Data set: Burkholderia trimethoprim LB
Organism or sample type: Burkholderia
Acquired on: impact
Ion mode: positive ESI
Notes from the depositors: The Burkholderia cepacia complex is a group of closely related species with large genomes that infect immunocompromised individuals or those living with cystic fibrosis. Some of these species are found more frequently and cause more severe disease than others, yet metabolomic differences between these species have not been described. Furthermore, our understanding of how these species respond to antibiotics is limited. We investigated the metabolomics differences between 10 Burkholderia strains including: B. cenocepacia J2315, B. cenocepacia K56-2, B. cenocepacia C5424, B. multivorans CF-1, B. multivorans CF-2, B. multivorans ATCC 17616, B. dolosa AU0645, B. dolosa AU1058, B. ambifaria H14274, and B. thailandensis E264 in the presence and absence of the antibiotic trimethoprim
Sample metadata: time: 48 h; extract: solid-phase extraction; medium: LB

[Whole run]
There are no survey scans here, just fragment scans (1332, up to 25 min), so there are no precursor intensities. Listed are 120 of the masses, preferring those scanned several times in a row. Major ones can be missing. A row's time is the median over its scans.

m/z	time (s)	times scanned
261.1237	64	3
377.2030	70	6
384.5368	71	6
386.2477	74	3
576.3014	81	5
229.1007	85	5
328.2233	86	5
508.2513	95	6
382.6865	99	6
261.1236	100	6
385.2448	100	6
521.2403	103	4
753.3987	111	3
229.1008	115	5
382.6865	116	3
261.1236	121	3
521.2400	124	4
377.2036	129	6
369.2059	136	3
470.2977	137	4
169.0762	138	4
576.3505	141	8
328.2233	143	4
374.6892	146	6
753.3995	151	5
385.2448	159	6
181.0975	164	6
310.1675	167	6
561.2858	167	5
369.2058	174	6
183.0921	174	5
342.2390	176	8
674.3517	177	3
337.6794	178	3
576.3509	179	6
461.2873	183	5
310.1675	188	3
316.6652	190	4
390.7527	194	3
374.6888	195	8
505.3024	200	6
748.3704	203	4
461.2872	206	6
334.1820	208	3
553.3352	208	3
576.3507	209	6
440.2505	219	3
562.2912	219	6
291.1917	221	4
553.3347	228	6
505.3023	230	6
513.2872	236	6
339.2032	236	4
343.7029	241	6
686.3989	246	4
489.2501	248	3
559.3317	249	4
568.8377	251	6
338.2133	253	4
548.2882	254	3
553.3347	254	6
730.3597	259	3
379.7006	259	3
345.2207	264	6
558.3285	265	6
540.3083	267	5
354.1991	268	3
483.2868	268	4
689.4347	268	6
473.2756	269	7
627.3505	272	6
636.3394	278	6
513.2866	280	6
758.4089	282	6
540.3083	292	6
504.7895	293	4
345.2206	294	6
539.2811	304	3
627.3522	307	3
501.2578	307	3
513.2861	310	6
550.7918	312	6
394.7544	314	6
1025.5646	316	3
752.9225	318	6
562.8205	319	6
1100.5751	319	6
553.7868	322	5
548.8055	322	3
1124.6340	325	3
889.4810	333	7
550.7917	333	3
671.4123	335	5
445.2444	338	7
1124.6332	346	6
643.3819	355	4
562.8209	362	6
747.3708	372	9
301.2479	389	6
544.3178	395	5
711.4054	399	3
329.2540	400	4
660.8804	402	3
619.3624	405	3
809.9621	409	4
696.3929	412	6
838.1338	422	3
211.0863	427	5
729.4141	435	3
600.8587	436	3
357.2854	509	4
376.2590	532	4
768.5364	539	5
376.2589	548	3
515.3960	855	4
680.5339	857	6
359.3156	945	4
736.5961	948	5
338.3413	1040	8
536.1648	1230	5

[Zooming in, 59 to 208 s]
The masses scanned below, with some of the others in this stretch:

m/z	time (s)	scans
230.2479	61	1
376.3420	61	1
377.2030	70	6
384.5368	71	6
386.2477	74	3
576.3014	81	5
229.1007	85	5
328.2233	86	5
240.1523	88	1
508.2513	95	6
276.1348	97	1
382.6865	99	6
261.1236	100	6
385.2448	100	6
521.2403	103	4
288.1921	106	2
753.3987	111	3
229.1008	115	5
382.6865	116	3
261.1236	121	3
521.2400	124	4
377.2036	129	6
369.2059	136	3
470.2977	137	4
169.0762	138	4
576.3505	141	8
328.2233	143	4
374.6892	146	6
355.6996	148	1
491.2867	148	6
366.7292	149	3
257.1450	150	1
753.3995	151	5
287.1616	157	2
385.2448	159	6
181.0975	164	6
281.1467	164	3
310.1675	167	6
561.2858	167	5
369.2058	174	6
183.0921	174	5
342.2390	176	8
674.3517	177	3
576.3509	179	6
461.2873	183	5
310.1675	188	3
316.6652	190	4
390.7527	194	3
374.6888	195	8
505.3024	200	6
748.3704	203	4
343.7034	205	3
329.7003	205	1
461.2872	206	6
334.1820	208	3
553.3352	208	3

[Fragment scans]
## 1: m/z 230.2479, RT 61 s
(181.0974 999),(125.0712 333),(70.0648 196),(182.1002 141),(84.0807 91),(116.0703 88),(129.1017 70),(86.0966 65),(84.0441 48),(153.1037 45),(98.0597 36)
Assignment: C14H32NO+; most likely C14H31NO as [M+H]+. No structure assigned. Much of the strong signal is not assigned to this ion.

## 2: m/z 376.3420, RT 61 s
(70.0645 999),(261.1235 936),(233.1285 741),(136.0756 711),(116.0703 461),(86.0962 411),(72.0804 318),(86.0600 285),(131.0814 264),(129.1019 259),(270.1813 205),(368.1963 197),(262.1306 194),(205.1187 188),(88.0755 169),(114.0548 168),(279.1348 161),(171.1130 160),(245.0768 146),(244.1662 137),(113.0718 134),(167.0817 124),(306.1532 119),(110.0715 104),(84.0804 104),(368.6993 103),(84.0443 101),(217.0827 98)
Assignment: Ion formula probably C21H46NO4+.

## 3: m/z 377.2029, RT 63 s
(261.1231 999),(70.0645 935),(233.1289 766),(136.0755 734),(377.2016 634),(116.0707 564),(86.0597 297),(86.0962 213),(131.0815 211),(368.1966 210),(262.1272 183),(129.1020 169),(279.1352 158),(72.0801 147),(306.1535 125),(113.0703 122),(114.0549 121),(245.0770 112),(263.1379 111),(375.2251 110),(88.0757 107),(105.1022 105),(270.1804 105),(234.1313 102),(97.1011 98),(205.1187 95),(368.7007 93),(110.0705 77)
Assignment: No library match. Ranked ion formulas (unconfirmed): C15H29N4O7+, score 0.16. Small ions: 136.0755 C8H10NO+, 116.0707 C5H10NO2+, 86.0962 C5H12N+, 86.0597 C4H8NO+, 70.0645 C4H8N+. Often a marker: 136.0755 (tyrosine immonium), 86.0962 (leucine or isoleucine immonium), 70.0645 (proline immonium); isomers are possible.

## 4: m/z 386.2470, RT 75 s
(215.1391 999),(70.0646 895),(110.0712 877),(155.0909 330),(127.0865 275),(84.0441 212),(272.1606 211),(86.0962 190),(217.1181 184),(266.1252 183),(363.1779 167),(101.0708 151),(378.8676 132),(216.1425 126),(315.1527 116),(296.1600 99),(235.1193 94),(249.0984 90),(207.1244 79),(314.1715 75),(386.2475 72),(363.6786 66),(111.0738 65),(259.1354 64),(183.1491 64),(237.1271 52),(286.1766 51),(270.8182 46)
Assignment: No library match. Ranked ion formulas (unconfirmed): C19H36N3O3S+, score 0.18. Small ions: 127.0865 C6H11N2O+, 110.0712 C5H8N3+, 86.0962 C5H12N+, 84.0441 C4H6NO+, 70.0646 C4H8N+. Often a marker: 110.0712 (histidine immonium), 86.0962 (leucine or isoleucine immonium), 84.0441 (glutamate or glutamine fragment); isomers are possible.

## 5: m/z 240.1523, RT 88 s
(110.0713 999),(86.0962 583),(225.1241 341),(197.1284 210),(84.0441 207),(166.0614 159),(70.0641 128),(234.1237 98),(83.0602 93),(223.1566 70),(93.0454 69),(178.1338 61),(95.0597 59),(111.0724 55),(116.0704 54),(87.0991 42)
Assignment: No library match. No confident formula. Small ions: 110.0713 C5H8N3+, 95.0597 C5H7N2+, 86.0962 C5H12N+, 83.0602 C4H7N2+. Often a marker: 110.0713 (histidine immonium), 86.0962 (leucine or isoleucine immonium); isomers are possible.

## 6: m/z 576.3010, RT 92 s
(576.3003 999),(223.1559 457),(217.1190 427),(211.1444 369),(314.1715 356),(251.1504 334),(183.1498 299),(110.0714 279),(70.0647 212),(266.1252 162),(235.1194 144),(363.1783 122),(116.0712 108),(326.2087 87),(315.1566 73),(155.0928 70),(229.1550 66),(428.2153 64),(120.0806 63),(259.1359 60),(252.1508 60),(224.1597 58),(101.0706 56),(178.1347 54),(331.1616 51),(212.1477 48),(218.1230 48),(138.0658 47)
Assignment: Ion formula probably C23H42N7O10+. The call may need more than this one scan.

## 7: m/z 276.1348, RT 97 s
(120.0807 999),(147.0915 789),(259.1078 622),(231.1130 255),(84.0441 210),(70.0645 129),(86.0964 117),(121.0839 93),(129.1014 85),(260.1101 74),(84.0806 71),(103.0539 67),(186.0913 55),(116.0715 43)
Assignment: Assigned product ions: 259.1078 C14H15N2O3+, 231.1130 C13H15N2O2+, 147.0915 C9H11N2+. Likely Cyclo(S-Phe-S-Gln), NC(=O)CCC1NC(=O)C(Cc2ccccc2)NC1=O or a close isomer (C14H17N3O3, [M+H]+). Likely class: Carboxylic acids and derivatives.

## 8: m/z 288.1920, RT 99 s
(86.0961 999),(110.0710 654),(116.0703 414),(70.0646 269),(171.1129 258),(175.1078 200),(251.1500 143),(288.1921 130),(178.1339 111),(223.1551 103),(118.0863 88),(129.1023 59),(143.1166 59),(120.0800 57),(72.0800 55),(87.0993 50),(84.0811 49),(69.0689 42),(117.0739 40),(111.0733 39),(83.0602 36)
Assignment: Ion formula probably C13H26N3O4+. A better scan would help confirm this.
Possible structures for C13H25N3O4 [M+H]+ (probability): 0.08 Leu-Gly-Val, CC(C)CC(N)C(=O)NCC(=O)NC(C(=O)O)C(C)C; 0.06 Ile-Gly-Val, CCC(C)C(N)C(=O)NCC(=O)NC(C(=O)O)C(C)C; 0.86 not listed

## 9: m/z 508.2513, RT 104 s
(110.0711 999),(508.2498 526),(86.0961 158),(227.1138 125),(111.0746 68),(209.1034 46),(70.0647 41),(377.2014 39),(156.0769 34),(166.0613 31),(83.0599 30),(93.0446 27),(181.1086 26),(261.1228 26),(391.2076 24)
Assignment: C22H34N7O7+; most likely C22H33N7O7 as [M+H]+. No structure assigned. Likely class: Polypeptides. A better scan would help confirm this.
Possible structures for C22H33N7O7 [M+H]+ (probability): 0.17 CCC(C)C(NC(=O)CNC(=O)C1CCC(=O)N1)C(=O)NC(Cc1cnc[nH]1)C(=O)NC(C)C(=O)O (in silico); 0.83 not listed

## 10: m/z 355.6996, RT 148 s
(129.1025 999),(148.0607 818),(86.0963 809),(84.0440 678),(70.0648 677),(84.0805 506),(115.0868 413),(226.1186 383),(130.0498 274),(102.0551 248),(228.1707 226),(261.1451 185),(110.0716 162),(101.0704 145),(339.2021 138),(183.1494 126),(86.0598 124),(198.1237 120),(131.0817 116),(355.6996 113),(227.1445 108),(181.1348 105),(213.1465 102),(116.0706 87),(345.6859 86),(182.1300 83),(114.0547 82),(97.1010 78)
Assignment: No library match. No confident formula. Small ions: 129.1025 C6H13N2O+, 86.0963 C5H12N+, 84.0805 C5H10N+, 84.0440 C4H6NO+, 70.0648 C4H8N+. Often a marker: 86.0963 (leucine or isoleucine immonium), 84.0805 (lysine or pipecolate immonium), 84.0440 (glutamate or glutamine fragment); isomers are possible.

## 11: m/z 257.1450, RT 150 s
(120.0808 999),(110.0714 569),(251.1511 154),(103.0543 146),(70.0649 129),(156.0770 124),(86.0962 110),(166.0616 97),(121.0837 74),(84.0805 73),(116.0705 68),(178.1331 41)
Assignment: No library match. No confident formula. Small ions: 110.0714 C5H8N3+, 86.0962 C5H12N+, 84.0805 C5H10N+, 70.0649 C4H8N+. Often a marker: 110.0714 (histidine immonium); isomers are possible.

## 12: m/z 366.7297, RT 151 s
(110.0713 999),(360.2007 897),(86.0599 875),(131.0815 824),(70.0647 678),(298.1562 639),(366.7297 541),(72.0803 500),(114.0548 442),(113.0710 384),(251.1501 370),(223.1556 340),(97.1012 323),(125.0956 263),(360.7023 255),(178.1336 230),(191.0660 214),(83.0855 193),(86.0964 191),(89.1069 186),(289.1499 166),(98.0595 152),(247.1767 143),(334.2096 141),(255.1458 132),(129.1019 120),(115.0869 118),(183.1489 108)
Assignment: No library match. No confident formula. Small ions: 131.0815 C5H11N2O2+, 110.0713 C5H8N3+, 86.0599 C4H8NO+, 72.0803 C4H10N+, 70.0647 C4H8N+. Often a marker: 110.0713 (histidine immonium), 70.0647 (proline immonium); isomers are possible.

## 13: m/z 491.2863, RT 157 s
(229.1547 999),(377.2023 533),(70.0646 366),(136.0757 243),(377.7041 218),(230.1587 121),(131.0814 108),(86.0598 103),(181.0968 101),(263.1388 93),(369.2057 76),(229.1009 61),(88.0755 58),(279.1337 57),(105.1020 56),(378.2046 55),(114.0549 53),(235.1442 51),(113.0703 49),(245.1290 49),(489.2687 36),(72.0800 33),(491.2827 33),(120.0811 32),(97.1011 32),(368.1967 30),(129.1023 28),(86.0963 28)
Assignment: Fragment formulas: 229.1547 C11H21N2O3+, 70.0646 C4H8N+. Ion formula probably C25H39N4O6+.
Possible structures for C25H38N4O6 [M+H]+ (probability): 0.09 tyrosyl-l-valyl-l-prolyl-l-leucine, CC(C)CC(NC(=O)C1CCCN1C(=O)C(NC(=O)C(N)Cc1ccc(O)cc1)C(C)C)C(=O)O; 0.07 CCC(C)C(NC(=O)C1CCCN1C(=O)C(NC(=O)C(N)Cc1ccc(O)cc1)C(C)C)C(=O)O (in silico); 0.84 not listed

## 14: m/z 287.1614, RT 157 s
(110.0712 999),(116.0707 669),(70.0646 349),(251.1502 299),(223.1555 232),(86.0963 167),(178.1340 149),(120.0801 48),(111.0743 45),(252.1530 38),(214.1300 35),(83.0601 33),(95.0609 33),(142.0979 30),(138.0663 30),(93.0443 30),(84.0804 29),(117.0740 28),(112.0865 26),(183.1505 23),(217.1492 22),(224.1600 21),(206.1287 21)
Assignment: Peaks explained: 116.0707 C5H10NO2+, 86.0963 C5H12N+, 70.0646 C4H8N+. C13H23N2O5+; most likely C13H22N2O5 as [M+H]+. No structure assigned.

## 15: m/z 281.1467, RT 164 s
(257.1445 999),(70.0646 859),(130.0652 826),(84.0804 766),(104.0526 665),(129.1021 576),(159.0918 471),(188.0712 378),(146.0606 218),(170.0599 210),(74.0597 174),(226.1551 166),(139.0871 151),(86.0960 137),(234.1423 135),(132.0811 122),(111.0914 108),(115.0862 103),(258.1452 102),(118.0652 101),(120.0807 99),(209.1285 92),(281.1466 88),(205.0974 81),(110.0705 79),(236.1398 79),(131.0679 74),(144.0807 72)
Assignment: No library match. No confident formula. Small ions: 139.0871 C7H11N2O+, 129.1021 C6H13N2O+, 84.0804 C5H10N+, 74.0597 C3H8NO+, 70.0646 C4H8N+. Often a marker: 84.0804 (lysine or pipecolate immonium), 70.0646 (proline immonium); isomers are possible.

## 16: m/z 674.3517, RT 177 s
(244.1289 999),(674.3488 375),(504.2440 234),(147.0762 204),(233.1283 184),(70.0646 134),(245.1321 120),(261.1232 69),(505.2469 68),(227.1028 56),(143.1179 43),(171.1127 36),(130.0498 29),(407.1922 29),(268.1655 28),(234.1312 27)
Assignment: Fragment formulas: 504.2440 C24H34N5O7+, 261.1232 C14H17N2O3+, 244.1289 C10H18N3O4+, 233.1283 C13H17N2O2+, 147.0762 C5H11N2O3+, 70.0646 C4H8N+. [M+H]+ of C32H47N7O9; a weak lead is CC(N)C(=O)NC(C(=O)N1CCCC1C(=O)NC(Cc1ccc(O)cc1)C(=O)N1CCCC1C(=O)NC(CCC(N)=O)C(=O)O)C(C)C or something close to it.

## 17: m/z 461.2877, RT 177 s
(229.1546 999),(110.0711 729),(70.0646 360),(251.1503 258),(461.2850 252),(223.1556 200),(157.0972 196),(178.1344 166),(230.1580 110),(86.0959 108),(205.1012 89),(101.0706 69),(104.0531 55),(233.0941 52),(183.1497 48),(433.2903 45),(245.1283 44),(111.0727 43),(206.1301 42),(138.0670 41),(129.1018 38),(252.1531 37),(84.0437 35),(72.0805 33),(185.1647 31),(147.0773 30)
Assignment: Ion formula probably C23H37N6O4+. This ion alone may not settle the call.

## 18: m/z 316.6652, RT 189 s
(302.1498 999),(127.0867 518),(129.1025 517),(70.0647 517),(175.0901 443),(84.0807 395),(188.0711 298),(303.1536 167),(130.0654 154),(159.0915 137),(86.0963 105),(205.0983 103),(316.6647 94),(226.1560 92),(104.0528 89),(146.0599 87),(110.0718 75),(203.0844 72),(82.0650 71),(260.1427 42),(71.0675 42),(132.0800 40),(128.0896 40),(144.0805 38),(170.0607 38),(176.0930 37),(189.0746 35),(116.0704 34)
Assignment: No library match. No confident formula. Small ions: 86.0963 C5H12N+, 84.0807 C5H10N+, 82.0650 C5H8N+, 70.0647 C4H8N+. Often a marker: 84.0807 (lysine or pipecolate immonium), 70.0647 (proline immonium); isomers are possible.

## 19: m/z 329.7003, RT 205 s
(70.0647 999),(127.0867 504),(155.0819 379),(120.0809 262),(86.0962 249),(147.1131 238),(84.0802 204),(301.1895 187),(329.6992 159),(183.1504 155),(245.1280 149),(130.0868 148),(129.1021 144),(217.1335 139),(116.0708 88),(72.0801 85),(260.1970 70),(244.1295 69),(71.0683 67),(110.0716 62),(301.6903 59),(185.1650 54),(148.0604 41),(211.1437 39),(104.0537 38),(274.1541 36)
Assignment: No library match. No confident formula. Small ions: 129.1021 C6H13N2O+, 127.0867 C6H11N2O+, 86.0962 C5H12N+, 84.0802 C5H10N+, 70.0647 C4H8N+. Often a marker: 86.0962 (leucine or isoleucine immonium), 84.0802 (lysine or pipecolate immonium), 70.0647 (proline immonium); isomers are possible.

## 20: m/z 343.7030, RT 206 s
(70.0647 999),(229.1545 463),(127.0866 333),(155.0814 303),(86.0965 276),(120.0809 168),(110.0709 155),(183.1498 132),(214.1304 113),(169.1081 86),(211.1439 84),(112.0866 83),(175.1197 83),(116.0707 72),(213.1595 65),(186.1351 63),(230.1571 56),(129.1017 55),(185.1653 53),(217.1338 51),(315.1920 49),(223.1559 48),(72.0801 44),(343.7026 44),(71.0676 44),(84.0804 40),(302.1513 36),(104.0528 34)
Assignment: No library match. No confident formula. Small ions: 127.0866 C6H11N2O+, 112.0866 C5H10N3+, 110.0709 C5H8N3+, 86.0965 C5H12N+, 70.0647 C4H8N+. Often a marker: 110.0709 (histidine immonium), 86.0965 (leucine or isoleucine immonium), 70.0647 (proline immonium); isomers are possible.

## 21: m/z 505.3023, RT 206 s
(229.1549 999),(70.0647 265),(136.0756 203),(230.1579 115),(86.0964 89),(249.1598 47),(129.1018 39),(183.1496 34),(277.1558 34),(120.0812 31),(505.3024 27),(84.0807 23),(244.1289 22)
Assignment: Assigned product ions: 229.1549 C11H21N2O3+, 136.0756 C8H10NO+, 70.0647 C4H8N+. [M+H]+ of C26H40N4O6; a weak lead is CCC(C)C(NC(=O)C1CCCN1C(=O)C(NC(=O)C(N)Cc1ccc(O)cc1)C(C)CC)C(=O)O or something close to it.

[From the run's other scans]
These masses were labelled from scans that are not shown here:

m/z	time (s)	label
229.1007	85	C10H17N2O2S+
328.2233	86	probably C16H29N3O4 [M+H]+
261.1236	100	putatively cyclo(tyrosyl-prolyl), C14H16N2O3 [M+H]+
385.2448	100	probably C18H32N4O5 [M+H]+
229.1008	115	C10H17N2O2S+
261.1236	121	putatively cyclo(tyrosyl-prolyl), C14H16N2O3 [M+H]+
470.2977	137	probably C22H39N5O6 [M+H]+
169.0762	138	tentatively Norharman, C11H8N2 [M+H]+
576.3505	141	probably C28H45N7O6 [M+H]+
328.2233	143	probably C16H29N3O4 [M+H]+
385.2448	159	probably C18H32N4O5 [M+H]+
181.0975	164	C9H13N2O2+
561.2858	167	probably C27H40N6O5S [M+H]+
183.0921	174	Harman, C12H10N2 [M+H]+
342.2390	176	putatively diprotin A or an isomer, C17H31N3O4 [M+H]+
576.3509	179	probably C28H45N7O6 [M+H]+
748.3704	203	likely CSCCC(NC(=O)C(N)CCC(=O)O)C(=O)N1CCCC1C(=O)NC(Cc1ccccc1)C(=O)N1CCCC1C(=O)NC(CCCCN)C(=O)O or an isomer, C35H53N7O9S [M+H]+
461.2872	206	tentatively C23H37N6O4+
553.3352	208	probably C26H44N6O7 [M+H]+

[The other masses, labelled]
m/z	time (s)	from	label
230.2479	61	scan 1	probably C14H31NO [M+H]+ (the spectrum may be mixed)
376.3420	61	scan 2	tentatively C21H46NO4+
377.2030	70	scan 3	unlabelled
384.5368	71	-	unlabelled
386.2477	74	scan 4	unlabelled
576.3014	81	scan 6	tentatively C23H42N7O10+
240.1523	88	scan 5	unlabelled
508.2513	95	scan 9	probably C22H33N7O7 [M+H]+
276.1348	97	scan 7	likely Cyclo(S-Phe-S-Gln) or an isomer, C14H17N3O3 [M+H]+
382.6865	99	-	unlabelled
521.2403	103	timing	probably [2M+H]+ of the molecule that gives 261.1236 (putatively cyclo(tyrosyl-prolyl))
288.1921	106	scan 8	tentatively C13H26N3O4+
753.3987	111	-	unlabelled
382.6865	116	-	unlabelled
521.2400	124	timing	probably [2M+H]+ of the molecule that gives 261.1236 (putatively cyclo(tyrosyl-prolyl))
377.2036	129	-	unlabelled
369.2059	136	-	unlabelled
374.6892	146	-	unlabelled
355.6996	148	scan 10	unlabelled
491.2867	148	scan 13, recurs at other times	tentatively C25H39N4O6+ (perhaps background, or a peak's tail)
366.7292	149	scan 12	unlabelled
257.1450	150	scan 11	unlabelled
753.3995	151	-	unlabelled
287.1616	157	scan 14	probably C13H22N2O5 [M+H]+
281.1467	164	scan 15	unlabelled
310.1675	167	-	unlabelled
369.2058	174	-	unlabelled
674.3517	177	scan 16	tentatively CC(N)C(=O)NC(C(=O)N1CCCC1C(=O)NC(Cc1ccc(O)cc1)C(=O)N1CCCC1C(=O)NC(CCC(N)=O)C(=O)O)C(C)C or an isomer, C32H47N7O9 [M+H]+
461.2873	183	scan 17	tentatively C23H37N6O4+
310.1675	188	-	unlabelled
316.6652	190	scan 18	unlabelled
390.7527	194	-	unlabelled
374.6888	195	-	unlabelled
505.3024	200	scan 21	tentatively CCC(C)C(NC(=O)C1CCCN1C(=O)C(NC(=O)C(N)Cc1ccc(O)cc1)C(C)CC)C(=O)O or an isomer, C26H40N4O6 [M+H]+
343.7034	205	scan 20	unlabelled
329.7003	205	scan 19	unlabelled
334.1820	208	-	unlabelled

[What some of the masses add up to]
- At 100 s, 2 masses probably come from one molecule, putatively cyclo(tyrosyl-prolyl) (C14H16N2O3): 261.1236 [M+H]+ and 521.2403 [2M+H]+.
- At 121 s, 2 masses probably come from one molecule, putatively cyclo(tyrosyl-prolyl) (C14H16N2O3): 261.1236 [M+H]+ and 521.2400 [2M+H]+.